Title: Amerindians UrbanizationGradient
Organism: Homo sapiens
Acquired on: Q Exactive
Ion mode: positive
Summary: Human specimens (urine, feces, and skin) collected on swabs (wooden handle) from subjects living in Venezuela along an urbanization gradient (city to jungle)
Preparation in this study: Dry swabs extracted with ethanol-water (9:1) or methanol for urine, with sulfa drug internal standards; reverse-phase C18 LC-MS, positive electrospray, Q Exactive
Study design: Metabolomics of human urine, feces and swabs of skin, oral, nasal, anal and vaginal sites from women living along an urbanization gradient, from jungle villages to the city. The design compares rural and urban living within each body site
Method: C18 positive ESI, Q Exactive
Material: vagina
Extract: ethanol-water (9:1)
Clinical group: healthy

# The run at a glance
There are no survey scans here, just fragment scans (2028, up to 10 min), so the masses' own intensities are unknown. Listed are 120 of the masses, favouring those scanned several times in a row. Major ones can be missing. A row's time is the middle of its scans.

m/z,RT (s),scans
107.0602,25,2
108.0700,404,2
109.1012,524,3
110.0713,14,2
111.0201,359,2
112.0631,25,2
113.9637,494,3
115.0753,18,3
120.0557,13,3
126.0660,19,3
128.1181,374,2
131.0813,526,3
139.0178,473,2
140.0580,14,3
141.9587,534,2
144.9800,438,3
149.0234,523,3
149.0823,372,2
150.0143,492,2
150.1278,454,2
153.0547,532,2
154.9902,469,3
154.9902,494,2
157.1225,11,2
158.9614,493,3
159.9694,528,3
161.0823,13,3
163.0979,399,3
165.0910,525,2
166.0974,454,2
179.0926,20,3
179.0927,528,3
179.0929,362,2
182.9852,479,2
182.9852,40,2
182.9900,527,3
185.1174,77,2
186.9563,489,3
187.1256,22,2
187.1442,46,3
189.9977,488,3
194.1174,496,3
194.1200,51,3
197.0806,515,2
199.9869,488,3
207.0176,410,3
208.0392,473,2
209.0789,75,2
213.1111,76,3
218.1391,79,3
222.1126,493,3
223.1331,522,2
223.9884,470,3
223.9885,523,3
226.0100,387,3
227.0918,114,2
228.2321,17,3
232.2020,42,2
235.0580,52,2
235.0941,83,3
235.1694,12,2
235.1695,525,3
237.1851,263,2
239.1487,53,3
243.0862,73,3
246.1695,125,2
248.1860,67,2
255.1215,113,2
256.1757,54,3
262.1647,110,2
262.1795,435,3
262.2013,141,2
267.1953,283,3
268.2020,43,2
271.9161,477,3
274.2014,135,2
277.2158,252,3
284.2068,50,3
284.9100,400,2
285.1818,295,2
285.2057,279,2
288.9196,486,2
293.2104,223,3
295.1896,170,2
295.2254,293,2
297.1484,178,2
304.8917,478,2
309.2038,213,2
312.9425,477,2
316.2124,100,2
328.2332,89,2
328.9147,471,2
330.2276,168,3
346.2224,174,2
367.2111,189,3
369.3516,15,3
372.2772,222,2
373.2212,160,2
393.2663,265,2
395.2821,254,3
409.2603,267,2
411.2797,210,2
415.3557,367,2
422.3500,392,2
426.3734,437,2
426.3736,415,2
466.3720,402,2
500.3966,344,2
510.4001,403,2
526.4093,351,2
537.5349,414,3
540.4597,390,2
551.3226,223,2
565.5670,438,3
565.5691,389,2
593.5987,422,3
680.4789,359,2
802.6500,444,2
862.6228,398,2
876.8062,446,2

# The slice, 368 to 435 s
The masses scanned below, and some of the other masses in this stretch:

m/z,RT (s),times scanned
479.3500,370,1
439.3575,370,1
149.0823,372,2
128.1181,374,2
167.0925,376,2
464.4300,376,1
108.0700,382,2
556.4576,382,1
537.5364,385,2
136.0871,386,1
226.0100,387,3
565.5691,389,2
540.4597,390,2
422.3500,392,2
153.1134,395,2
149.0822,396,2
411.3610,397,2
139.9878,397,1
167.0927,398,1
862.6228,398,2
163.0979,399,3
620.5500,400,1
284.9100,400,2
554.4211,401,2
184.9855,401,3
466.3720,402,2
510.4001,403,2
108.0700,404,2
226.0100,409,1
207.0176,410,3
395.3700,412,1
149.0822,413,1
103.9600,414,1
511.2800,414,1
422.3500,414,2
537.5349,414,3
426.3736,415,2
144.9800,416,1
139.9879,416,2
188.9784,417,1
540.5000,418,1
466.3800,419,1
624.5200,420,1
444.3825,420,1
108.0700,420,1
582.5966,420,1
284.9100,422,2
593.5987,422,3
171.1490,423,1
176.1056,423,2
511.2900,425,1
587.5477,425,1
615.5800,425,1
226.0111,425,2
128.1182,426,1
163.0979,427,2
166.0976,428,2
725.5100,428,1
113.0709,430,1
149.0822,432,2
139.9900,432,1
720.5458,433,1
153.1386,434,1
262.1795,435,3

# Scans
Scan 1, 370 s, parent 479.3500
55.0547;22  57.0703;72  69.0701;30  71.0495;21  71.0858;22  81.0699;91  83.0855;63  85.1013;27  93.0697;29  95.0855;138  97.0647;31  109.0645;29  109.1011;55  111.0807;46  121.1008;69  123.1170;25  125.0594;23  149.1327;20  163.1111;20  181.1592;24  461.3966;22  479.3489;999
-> Assigned ions: 111.0807 C7H11O+, 109.1011 C8H13+, 95.0855 C7H11+, 83.0855 C6H11+, 81.0699 C6H9+, 57.0703 C4H9+. Ion formula probably C30H48NaO3+. Confidence 0.68.
Chance of each structure for C30H48O3 [M+Na]+:
  Testosterone undecanoate, CCCCCCCCCCC(=O)OC1CCC2C3CCC4=CC(=O)CCC4(C)C3CCC12C (17%)
  other (83%)

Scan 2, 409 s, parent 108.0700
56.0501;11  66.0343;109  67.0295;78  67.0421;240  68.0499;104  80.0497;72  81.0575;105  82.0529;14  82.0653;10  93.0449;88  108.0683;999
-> Small ions: 93.0449 C5H5N2+, 80.0497 C5H6N+, 68.0499 C4H6N+, 67.0295 C3H3N2+, 66.0343 C4H4N+. No formula scored well. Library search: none.

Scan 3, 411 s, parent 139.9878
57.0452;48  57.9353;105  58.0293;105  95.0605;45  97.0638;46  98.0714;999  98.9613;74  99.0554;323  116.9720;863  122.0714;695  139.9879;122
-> Likely inorganic or metal-containing ion. This scan alone may not settle the call. Confidence 0.78.

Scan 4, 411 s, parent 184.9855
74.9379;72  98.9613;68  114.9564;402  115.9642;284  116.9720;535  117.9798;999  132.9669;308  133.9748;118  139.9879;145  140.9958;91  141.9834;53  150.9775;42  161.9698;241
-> Likely inorganic or metal-containing ion. Confidence 0.80.

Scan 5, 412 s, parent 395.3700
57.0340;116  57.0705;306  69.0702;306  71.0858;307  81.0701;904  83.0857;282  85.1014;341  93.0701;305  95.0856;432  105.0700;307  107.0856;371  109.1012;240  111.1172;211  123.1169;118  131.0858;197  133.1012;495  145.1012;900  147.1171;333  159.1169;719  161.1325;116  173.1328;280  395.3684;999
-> Likely formula C29H50O2 ([M+H-2H2O]+, ion C29H47+). Confidence 0.85. Class: Steroids and steroid derivatives.

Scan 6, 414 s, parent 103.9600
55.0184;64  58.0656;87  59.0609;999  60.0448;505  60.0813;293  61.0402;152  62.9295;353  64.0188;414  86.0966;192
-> No formula scored well. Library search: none.

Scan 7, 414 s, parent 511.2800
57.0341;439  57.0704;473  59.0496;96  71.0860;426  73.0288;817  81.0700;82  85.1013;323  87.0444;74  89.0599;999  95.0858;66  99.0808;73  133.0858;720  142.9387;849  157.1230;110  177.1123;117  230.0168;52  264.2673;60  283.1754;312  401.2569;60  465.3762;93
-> Small ions: 89.0599 C4H9O2+, 73.0288 C3H5O2+, 71.0860 C5H11+, 57.0704 C4H9+, 57.0341 C3H5O+. No formula scored well. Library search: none.

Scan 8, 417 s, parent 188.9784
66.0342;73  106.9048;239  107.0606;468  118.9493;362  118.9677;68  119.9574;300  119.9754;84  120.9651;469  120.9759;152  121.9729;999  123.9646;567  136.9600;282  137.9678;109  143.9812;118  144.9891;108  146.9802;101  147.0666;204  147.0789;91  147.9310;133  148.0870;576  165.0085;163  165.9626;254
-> Likely inorganic or metal-containing ion. Confidence 0.80.

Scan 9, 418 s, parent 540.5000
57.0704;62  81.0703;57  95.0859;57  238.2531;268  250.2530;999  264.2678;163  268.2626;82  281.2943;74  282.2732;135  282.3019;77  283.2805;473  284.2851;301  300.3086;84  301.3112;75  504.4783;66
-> Ion formula probably C33H66NO4+. This scan alone may not settle the call. Confidence 0.73.

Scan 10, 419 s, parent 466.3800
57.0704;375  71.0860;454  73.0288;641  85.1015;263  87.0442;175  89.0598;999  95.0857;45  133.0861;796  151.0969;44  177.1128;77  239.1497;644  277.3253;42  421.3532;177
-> Small ions: 89.0598 C4H9O2+, 85.1015 C6H13+, 73.0288 C3H5O2+, 71.0860 C5H11+, 57.0704 C4H9+. No formula scored well. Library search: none.

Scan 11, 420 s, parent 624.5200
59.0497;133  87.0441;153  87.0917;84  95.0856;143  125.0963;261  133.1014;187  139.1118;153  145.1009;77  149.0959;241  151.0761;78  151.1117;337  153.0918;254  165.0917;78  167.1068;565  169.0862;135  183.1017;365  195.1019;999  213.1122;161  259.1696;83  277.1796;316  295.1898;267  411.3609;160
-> Ion formula probably C37H70NO6+. Confidence 0.52.

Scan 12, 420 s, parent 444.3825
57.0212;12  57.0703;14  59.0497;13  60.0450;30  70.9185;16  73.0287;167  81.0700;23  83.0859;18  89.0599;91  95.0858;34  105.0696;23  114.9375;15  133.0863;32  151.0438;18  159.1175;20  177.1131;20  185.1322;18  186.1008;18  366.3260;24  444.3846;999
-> Small ions: 95.0858 C7H11+, 89.0599 C4H9O2+, 81.0700 C6H9+, 73.0287 C3H5O2+, 60.0450 C2H6NO+. No formula scored well. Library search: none.

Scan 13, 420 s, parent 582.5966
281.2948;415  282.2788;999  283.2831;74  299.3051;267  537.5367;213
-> Peaks explained: 299.3051 C18H39N2O+, 282.2788 C18H36NO+, 281.2948 C18H37N2+. Likely N-[2-(hexadecanoylamino)ethyl]octadecanamide, CCCCCCCCCCCCCCCCCC(=O)NCCNC(=O)CCCCCCCCCCCCCCC or a close isomer (C36H72N2O2, [M+NH4]+). Confidence 0.71.

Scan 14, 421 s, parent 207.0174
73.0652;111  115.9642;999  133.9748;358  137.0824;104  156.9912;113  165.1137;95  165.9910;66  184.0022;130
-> Likely inorganic or metal-containing ion. This scan alone may not settle the call. Confidence 0.78.

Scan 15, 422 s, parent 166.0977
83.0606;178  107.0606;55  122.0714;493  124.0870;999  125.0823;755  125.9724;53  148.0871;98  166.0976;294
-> Neutral losses: C2H2O to 124.0870. Likely formula C8H11N3O ([M+H]+, ion C8H12N3O+). Confidence 0.88.
Chance of each structure for C8H11N3O [M+H]+:
  N-[(2-methylpyrimidin-4-yl)methyl]acetamide, CC(=O)NCc1ccnc(C)n1 (5%)
  CC(=O)Cc1cnc(C)nc1N (in silico) (5%)
  Cc1ncc(CCC=O)c(N)n1 (in silico) (3%)
  other (87%)

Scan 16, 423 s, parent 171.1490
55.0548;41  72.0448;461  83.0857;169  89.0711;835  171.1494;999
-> Fragment formulas: 89.0711 C3H9N2O+, 72.0448 C3H6NO+. Likely formula C9H18N2O ([M+H]+, ion C9H19N2O+). Confidence 0.90.
Chance of each structure for C9H18N2O [M+H]+:
  3-Cyclohexyl-1,1-dimethylurea, CN(C)C(=O)NC1CCCCC1 (28%)
  other (72%)

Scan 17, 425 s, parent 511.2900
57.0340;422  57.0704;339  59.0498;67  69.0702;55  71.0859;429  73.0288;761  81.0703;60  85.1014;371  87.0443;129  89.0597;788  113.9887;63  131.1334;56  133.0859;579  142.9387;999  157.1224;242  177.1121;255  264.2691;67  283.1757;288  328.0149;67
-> Ion formula probably C27H43O9+. This spectrum alone may not be enough to confirm it. Confidence 0.64.

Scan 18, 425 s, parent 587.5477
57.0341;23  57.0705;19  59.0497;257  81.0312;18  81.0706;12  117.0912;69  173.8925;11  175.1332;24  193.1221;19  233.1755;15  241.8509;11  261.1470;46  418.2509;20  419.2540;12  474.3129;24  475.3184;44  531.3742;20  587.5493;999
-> Ion formula probably C36H72N2NaO2+. This ion alone may not settle the call. Confidence 0.67.

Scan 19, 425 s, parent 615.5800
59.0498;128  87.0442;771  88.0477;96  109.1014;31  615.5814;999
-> Tentatively CCCCCCCCCCCCCCCCCC(=O)NCCNC(=O)CCCCCCCCCCCCCCCCC or a related isomer (C38H76N2O2, [M+Na]+). This ion alone may not settle the call. Confidence 0.69.

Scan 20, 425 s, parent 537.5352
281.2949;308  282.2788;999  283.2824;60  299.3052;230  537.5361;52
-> Peaks explained: 282.2788 C18H36NO+, 281.2949 C18H37N2+. Tentatively N-[2-(hexadecanoylamino)ethyl]hexadecanamide, CCCCCCCCCCCCCCCC(=O)NCCNC(=O)CCCCCCCCCCCCCCC or a related isomer (C34H68N2O2, [M+H]+). Confidence 0.68. Class: Fatty Acyls.

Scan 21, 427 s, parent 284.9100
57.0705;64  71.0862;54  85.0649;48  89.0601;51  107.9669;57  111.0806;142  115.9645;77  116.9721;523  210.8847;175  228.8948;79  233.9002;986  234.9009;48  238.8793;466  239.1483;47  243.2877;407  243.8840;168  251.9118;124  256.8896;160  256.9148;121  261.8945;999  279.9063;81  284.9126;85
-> Likely inorganic or metal-containing ion. Confidence 0.80.

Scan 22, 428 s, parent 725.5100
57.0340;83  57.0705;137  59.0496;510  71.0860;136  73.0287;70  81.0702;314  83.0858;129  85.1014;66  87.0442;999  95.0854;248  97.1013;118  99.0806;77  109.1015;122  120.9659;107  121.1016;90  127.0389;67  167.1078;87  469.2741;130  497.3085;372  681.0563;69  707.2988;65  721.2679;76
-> Ion formula probably C39H75NaO8P+. This ion alone may not settle the call. Confidence 0.67.

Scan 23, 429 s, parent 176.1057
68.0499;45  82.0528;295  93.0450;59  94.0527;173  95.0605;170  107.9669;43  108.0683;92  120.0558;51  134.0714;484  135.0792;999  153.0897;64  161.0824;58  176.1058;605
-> Small ions: 161.0824 C8H9N4+, 134.0714 C7H8N3+, 120.0558 C6H6N3+. No formula scored well. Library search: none.

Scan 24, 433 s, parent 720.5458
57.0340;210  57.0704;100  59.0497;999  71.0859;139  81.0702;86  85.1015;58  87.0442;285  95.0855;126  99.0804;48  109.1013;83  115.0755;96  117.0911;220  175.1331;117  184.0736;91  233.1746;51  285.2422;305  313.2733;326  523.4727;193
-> Small ions: 117.0911 C6H13O2+, 87.0442 C4H7O2+, 71.0859 C5H11+, 59.0497 C3H7O+, 57.0340 C3H5O+. No formula scored well. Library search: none.

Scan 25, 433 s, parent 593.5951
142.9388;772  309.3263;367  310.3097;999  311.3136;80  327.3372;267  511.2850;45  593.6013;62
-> Elutes with scan 19, and the two masses fit one molecule, C38H76N2O2, as [M+Na]+ there and [M+H]+ here. Likely CCCCCCCCCCCCCCCCCC(=O)NCCNC(=O)CCCCCCCCCCCCCCCCC or a close isomer (C38H76N2O2, [M+H]+). Confidence 0.74. Class: Fatty Acyls.

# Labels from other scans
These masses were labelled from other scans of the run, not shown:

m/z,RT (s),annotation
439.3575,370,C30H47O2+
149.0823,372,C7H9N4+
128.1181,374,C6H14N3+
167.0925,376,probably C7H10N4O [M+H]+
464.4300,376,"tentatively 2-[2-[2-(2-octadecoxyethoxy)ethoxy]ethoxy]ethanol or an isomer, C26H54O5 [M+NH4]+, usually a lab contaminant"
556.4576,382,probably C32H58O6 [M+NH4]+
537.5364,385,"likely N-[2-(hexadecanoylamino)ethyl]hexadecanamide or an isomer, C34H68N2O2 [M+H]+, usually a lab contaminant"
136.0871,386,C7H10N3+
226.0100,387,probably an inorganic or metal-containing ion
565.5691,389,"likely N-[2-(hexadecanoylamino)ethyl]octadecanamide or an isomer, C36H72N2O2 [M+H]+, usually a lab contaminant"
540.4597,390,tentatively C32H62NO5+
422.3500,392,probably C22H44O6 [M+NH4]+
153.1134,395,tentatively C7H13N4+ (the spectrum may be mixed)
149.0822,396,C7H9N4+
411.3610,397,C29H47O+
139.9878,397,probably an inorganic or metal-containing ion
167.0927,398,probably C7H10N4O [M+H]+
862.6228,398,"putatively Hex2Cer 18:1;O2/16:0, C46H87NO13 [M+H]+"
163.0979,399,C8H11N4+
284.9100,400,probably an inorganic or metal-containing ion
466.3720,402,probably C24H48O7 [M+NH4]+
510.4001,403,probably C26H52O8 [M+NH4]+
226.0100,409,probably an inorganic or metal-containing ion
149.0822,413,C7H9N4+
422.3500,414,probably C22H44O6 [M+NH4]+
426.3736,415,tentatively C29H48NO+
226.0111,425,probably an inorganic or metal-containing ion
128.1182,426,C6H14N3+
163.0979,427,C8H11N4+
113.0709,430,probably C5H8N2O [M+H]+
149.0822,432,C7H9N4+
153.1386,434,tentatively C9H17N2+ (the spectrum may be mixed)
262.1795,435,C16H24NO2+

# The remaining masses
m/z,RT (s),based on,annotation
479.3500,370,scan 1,tentatively C30H48NaO3+
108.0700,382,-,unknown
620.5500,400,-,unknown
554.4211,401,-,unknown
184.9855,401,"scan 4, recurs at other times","probably an inorganic or metal-containing ion (perhaps background, or a peak's tail)"
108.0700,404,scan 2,unknown
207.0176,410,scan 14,probably an inorganic or metal-containing ion
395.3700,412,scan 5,probably C29H50O2 [M+H-2H2O]+
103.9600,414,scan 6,unknown
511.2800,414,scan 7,unknown
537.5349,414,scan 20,"tentatively N-[2-(hexadecanoylamino)ethyl]hexadecanamide or an isomer, C34H68N2O2 [M+H]+, usually a lab contaminant"
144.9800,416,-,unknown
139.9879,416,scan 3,probably an inorganic or metal-containing ion
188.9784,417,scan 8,probably an inorganic or metal-containing ion
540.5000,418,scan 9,tentatively C33H66NO4+
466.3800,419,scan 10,unknown
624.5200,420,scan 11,tentatively C37H70NO6+
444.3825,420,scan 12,unknown
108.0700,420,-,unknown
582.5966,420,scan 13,"likely N-[2-(hexadecanoylamino)ethyl]octadecanamide or an isomer, C36H72N2O2 [M+NH4]+, usually a lab contaminant"
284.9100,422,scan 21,probably an inorganic or metal-containing ion
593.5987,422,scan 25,"likely CCCCCCCCCCCCCCCCCC(=O)NCCNC(=O)CCCCCCCCCCCCCCCCC or an isomer, C38H76N2O2 [M+H]+, usually a lab contaminant"
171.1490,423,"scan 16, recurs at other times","probably C9H18N2O [M+H]+ (perhaps background, or a peak's tail)"
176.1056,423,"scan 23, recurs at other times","unknown (perhaps background, or a peak's tail)"
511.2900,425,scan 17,tentatively C27H43O9+
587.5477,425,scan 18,tentatively C36H72N2NaO2+
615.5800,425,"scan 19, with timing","probably [M+Na]+ of the molecule that gives 593.5987 (C38H76N2O2), usually a lab contaminant"
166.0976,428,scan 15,probably C8H11N3O [M+H]+
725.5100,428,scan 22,tentatively C39H75NaO8P+
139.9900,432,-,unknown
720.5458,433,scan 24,unknown

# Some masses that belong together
- At 422 s, 2 masses probably come from one molecule, likely CCCCCCCCCCCCCCCCCC(=O)NCCNC(=O)CCCCCCCCCCCCCCCCC or an isomer (C38H76N2O2), usually a lab contaminant: 593.5987 [M+H]+ and 615.5800 [M+Na]+.